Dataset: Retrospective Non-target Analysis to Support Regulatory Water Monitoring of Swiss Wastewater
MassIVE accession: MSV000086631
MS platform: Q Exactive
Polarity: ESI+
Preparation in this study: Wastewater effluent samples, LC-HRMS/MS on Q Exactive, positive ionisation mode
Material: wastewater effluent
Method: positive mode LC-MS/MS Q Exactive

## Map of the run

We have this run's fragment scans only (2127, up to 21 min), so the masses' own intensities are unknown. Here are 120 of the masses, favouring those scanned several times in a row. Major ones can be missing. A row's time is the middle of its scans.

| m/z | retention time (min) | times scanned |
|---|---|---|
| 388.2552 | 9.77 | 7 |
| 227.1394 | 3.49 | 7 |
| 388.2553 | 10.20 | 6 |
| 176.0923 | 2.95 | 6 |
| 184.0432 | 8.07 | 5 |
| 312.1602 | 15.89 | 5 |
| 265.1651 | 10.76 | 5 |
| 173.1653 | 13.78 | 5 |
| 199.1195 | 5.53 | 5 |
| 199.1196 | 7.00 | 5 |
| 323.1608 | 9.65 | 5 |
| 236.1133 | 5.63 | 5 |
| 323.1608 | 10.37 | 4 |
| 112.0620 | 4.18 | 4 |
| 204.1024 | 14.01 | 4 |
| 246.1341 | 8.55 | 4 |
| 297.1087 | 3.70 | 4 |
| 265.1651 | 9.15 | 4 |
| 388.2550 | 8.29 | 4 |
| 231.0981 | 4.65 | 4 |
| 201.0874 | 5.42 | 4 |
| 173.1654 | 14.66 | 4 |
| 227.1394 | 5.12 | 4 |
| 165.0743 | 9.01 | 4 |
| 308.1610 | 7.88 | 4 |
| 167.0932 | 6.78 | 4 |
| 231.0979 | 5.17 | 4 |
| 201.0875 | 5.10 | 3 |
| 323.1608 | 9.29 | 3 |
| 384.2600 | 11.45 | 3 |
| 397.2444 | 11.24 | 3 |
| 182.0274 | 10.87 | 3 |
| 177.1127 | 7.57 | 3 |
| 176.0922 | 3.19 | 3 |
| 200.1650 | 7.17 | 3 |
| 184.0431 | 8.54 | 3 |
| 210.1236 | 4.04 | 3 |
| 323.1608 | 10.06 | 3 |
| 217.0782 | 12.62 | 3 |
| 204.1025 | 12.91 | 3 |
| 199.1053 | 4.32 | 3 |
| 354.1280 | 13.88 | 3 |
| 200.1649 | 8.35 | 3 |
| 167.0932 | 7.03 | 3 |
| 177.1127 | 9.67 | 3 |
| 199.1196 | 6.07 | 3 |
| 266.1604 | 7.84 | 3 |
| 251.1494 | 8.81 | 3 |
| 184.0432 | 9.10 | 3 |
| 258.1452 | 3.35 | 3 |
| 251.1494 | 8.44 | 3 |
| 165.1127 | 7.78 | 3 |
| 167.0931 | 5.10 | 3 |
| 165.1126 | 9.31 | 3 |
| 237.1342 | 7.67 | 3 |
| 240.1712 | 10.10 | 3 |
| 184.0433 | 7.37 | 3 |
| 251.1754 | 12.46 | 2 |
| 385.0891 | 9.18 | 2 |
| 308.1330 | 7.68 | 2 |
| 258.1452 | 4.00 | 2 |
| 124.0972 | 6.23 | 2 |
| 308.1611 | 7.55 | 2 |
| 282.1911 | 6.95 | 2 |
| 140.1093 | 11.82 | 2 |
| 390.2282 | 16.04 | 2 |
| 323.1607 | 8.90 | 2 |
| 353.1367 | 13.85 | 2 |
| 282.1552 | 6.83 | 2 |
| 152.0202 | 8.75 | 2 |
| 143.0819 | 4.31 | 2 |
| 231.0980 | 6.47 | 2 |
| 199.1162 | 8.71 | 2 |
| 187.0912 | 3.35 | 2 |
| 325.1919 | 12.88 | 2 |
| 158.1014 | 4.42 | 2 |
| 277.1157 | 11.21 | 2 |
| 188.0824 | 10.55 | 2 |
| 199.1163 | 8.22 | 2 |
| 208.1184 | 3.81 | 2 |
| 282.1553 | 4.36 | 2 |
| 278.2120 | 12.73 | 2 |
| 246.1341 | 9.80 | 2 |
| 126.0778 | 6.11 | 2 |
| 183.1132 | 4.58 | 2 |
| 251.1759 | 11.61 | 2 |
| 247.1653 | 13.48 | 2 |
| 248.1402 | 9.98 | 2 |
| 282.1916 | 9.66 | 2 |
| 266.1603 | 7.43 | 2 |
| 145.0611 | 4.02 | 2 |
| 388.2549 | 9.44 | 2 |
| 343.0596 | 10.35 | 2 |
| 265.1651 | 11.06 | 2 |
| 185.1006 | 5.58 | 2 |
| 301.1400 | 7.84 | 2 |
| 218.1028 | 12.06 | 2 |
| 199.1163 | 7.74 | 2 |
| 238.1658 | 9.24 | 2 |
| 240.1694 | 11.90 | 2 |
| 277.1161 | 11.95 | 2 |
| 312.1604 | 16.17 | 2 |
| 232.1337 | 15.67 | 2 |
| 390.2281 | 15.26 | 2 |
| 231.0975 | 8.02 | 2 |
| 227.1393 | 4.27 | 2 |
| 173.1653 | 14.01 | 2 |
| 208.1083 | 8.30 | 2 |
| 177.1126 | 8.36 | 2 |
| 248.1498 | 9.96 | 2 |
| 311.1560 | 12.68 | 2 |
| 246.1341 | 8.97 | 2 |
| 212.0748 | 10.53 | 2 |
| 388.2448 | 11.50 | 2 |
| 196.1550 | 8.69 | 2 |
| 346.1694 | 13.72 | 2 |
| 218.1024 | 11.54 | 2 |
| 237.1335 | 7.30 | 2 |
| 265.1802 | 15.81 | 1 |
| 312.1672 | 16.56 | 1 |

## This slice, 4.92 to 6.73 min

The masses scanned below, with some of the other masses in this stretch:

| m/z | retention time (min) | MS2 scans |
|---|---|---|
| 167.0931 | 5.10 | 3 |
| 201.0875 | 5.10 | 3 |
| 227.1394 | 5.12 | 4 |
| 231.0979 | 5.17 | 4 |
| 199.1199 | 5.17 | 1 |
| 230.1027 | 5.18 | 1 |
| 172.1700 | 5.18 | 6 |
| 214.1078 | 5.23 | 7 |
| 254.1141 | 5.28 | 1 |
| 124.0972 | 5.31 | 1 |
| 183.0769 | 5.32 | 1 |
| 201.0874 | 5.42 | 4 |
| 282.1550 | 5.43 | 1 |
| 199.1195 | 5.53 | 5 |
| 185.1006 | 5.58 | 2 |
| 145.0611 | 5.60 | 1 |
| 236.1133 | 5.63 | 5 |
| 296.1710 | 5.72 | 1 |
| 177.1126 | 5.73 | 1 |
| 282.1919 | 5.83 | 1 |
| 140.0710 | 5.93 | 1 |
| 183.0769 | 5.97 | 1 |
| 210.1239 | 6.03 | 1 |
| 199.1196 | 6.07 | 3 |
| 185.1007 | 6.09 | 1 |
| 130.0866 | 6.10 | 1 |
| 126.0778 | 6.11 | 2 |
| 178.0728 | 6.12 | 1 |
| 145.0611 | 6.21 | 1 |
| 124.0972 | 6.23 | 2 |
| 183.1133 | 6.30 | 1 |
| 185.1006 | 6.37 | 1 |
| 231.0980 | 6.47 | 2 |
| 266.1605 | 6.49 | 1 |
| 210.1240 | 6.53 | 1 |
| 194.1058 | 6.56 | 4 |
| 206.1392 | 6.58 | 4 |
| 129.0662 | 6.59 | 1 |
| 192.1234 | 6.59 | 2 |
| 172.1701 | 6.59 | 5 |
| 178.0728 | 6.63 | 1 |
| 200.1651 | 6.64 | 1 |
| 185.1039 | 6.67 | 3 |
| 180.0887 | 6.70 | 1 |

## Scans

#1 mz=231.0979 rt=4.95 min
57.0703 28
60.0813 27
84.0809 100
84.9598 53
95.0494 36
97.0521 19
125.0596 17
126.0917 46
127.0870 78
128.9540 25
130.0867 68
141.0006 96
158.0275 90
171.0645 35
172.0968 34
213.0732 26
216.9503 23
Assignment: The ion is C9H15N2O5+. A better scan would help confirm this.
Peak assignments: 57.0703 C4H9+ (C5H6N2O5 lost) | 60.0813 C3H10N+ (C6H5NO5 lost) | 84.0809 C5H10N+ (C4H5NO5 lost) | 95.0494 C6H7O+ (C3H8N2O4 lost) | 125.0596 C7H9O2+ (C2H6N2O3 lost) | 126.0917 C7H12NO+ (C2H3NO4 lost) | 127.0870 C6H11N2O+ (C3H4O4 lost) | 130.0867 C6H12NO2+ (C3H3NO3 lost) | 172.0968 C8H14NO3+ (CHNO2 lost)

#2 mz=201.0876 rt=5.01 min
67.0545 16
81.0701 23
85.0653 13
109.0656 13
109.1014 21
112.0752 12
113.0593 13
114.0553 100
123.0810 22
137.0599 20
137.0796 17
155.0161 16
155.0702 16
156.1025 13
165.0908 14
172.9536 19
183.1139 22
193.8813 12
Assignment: Tentative composition C8H13N2O4+.
Peak assignments: 67.0545 C5H7+ (C3H6N2O4 lost) | 81.0701 C6H9+ (C2H4N2O4 lost) | 85.0653 C5H9O+ (C3H4N2O3 lost) | 109.0656 C7H9O+ (CH4N2O3 lost) | 112.0752 C6H10NO+ (C2H3NO3 lost) | 113.0593 C6H9O2+ (C2H4N2O2 lost) | 114.0553 C5H8NO2+ (C3H5NO2 lost)

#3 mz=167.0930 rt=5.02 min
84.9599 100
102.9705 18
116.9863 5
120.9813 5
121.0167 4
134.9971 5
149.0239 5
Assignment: Tentative composition C7H11N4O+. This ion alone may not settle the call. Much of the strong signal is not assigned to this ion.

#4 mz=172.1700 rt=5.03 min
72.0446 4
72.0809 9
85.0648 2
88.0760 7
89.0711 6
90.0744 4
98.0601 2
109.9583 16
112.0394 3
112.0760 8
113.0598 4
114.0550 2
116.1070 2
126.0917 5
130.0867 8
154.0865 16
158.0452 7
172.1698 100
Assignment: Ion C10H22NO+, likely [M+H]+ of C10H21NO; structure open.

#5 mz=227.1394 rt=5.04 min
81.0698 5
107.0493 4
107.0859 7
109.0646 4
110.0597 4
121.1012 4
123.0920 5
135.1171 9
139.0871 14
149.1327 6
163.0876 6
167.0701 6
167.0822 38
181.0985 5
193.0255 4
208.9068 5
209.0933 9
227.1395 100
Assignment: Tentative composition C11H19N2O3+. A better scan would help confirm this.
Peak assignments: 81.0698 C6H9+ (C5H10N2O3 lost) | 107.0493 C7H7O+ (C4H12N2O2 lost) | 107.0859 C8H11+ (C3H8N2O3 lost) | 109.0646 C7H9O+ (C4H10N2O2 lost) | 110.0597 C6H8NO+ (C5H11NO2 lost) | 121.1012 C9H13+ (C2H6N2O3 lost) | 123.0920 C7H11N2+ (C4H8O3 lost) | 135.1171 C10H15+ (CH4N2O3 lost) | 139.0871 C7H11N2O+ (C4H8O2 lost) | 163.0876 C9H11N2O+ | 167.0701 C9H11O3+ (C2H8N2 lost) | 167.0822 C8H11N2O2+ (C3H8O lost) | 181.0985 C9H13N2O2+ (C2H6O lost) | 227.1395 C11H19N2O3+ (precursor)

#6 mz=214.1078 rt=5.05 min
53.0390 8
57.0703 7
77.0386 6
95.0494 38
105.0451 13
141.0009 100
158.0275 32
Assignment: Tentative composition C10H16NO4+. This spectrum alone may not be enough to confirm it. Much of the strong signal is not assigned to this ion.

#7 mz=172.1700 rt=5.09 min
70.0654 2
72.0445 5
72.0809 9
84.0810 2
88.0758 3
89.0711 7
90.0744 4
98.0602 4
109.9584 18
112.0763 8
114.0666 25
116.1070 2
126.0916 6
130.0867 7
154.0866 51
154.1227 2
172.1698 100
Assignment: Tentative composition C10H22NO+. A better scan would help confirm this.

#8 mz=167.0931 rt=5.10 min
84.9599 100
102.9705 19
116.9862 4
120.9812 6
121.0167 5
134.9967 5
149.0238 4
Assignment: Tentative composition C7H11N4O+. This ion alone may not settle the call. Much of the strong signal is not assigned to this ion.

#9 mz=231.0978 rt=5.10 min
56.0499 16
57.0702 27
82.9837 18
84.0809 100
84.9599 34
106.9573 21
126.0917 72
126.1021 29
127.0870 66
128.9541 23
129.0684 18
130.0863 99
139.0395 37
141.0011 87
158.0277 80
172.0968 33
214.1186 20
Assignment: The ion is C9H15N2O5+. A better scan would help confirm this.
Peak assignments: 56.0499 C3H6N+ (C6H9NO5 lost) | 57.0702 C4H9+ (C5H6N2O5 lost) | 84.0809 C5H10N+ (C4H5NO5 lost) | 126.0917 C7H12NO+ (C2H3NO4 lost) | 127.0870 C6H11N2O+ (C3H4O4 lost) | 130.0863 C6H12NO2+ (C3H3NO3 lost) | 139.0395 C7H7O3+ (C2H8N2O2 lost) | 172.0968 C8H14NO3+ (CHNO2 lost)

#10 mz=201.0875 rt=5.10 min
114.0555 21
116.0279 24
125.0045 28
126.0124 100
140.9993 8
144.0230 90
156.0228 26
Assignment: The ion is C8H13N2O4+. A better scan would help confirm this. Much of the strong signal is not assigned to this ion.

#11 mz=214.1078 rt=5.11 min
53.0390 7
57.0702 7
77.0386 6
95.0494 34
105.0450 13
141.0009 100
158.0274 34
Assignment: Tentative composition C10H16NO4+. This spectrum alone may not be enough to confirm it. Much of the strong signal is not assigned to this ion.

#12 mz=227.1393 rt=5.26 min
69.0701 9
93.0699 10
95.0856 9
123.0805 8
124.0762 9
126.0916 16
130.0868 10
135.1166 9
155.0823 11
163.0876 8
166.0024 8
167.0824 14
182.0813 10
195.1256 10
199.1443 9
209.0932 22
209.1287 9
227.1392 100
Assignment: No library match. No confident formula. Losses from the precursor: H2O to 209.1287, CO to 199.1443, C2H7N to 182.0813. By mass alone: 167.0824 C8H11N2O2+, 155.0823 C7H11N2O2+, 130.0868 C6H12NO2+, 126.0916 C7H12NO+, 124.0762 C7H10NO+, 123.0805 C8H11O+, 95.0856 C7H11+, 93.0699 C7H9+, 69.0701 C5H9+.

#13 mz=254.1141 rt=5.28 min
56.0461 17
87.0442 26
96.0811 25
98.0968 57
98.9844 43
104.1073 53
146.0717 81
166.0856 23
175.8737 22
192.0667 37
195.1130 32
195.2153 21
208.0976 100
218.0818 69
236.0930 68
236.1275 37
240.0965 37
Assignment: Tentative composition C11H16N3O4+. A better scan would help confirm this.

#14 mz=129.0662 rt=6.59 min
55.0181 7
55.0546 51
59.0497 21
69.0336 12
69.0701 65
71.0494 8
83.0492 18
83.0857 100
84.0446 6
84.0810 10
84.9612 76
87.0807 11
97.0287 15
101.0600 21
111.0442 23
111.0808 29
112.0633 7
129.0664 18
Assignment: The ion is C5H9N2O2+.

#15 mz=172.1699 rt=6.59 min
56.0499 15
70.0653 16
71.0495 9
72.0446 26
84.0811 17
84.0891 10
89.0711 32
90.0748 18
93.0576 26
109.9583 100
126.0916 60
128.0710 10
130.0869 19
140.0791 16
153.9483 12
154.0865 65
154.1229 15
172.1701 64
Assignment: Tentative composition C10H22NO+. Much of the strong signal is not assigned to this ion.

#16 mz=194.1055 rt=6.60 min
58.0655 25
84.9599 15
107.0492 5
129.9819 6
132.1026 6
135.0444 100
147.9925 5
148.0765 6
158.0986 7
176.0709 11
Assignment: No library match. No confident formula. By mass alone: 58.0655 C3H8N+.

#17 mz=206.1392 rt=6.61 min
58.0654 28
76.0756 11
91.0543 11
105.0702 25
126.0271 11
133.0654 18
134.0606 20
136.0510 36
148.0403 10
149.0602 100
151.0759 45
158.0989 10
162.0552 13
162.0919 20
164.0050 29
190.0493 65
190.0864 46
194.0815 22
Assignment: Tentative composition C9H20NO4+. This spectrum alone may not be enough to confirm it. Much of the strong signal is not assigned to this ion.

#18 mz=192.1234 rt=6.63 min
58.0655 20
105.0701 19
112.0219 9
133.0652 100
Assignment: Tentative composition C8H18NO4+. This spectrum alone may not be enough to confirm it.

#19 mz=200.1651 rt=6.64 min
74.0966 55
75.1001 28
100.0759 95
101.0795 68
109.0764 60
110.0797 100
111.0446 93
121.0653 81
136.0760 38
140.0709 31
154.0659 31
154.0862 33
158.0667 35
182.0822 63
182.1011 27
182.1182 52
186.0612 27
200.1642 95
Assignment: Tentative composition C11H22NO2+.

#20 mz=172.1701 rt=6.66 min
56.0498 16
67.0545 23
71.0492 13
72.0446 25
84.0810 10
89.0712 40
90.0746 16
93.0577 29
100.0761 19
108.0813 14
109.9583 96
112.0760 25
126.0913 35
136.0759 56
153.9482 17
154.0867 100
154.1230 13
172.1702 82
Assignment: Tentative composition C10H22NO+.

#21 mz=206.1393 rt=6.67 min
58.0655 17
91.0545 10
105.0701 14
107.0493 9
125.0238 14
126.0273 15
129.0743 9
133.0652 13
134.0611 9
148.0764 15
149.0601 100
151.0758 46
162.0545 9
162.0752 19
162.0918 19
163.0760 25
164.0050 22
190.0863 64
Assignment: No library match. No confident formula. By mass alone: 58.0655 C3H8N+.

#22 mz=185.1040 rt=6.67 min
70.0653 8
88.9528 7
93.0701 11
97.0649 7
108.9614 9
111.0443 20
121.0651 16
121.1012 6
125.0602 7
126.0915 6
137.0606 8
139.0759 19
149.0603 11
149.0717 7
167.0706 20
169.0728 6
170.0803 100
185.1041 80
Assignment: Ion C7H13N4O2+, likely [M+H]+ of C7H12N4O2; structure open.
Peak assignments: 70.0653 C4H8N+ (C3H5N3O2 lost) | 170.0803 C6H10N4O2+• | 185.1041 C7H13N4O2+ (precursor)

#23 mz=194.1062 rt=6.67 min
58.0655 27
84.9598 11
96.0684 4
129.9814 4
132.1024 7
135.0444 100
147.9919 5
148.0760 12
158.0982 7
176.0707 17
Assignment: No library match. No confident formula. By mass alone: 58.0655 C3H8N+.

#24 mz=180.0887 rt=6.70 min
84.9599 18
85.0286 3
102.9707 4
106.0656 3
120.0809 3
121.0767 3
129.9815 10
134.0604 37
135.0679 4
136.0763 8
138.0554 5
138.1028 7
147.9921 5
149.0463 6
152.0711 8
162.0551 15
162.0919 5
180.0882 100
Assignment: Tentative composition C7H10N5O+. This spectrum alone may not be enough to confirm it.

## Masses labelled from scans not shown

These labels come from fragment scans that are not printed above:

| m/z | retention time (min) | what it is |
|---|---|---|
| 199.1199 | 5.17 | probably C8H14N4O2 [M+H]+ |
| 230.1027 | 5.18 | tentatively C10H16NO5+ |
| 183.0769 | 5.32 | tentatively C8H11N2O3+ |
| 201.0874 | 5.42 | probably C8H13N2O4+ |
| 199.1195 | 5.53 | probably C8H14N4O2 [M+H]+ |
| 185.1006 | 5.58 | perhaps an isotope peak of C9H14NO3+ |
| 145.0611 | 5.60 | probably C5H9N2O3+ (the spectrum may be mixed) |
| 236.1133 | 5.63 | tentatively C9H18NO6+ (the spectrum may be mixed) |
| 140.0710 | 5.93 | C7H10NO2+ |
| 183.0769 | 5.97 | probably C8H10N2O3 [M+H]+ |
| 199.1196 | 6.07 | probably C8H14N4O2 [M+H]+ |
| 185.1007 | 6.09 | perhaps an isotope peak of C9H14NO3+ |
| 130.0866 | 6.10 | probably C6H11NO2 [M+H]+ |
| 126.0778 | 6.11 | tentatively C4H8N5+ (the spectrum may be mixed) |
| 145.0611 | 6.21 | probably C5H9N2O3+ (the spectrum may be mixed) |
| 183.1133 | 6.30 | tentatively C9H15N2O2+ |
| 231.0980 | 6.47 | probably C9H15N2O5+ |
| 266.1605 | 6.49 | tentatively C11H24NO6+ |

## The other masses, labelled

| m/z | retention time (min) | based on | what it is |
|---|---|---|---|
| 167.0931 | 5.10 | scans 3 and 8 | tentatively C7H11N4O+ (the spectrum may be mixed) |
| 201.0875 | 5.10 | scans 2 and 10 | tentatively C8H13N2O4+ |
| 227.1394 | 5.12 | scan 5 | tentatively C11H19N2O3+ |
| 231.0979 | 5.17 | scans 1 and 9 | probably C9H15N2O5+ |
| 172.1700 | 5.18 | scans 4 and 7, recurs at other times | probably C10H21NO [M+H]+ (perhaps background, or a peak's tail) |
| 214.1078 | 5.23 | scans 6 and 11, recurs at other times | tentatively C10H16NO4+ (the spectrum may be mixed) (perhaps background, or a peak's tail) |
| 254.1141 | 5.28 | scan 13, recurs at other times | tentatively C11H16N3O4+ (perhaps background, or a peak's tail) |
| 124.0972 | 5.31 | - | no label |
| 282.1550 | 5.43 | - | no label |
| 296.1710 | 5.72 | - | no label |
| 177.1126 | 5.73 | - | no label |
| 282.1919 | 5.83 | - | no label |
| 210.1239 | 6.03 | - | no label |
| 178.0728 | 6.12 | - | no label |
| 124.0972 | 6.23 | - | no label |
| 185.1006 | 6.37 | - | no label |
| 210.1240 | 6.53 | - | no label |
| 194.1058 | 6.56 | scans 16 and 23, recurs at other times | no label (perhaps background, or a peak's tail) |
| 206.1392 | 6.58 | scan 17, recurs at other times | tentatively C9H20NO4+ (the spectrum may be mixed) (perhaps background, or a peak's tail) |
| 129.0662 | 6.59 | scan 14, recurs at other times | probably C5H9N2O2+ (perhaps background, or a peak's tail) |
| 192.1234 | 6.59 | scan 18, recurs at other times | tentatively C8H18NO4+ (perhaps background, or a peak's tail) |
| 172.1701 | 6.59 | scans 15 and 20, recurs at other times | tentatively C10H22NO+ (the spectrum may be mixed) (perhaps background, or a peak's tail) |
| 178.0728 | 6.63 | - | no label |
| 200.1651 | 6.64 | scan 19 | tentatively C11H22NO2+ |
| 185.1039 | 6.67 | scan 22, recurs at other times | probably C7H12N4O2 [M+H]+ (perhaps background, or a peak's tail) |
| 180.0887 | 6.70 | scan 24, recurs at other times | tentatively C7H10N5O+ (perhaps background, or a peak's tail) |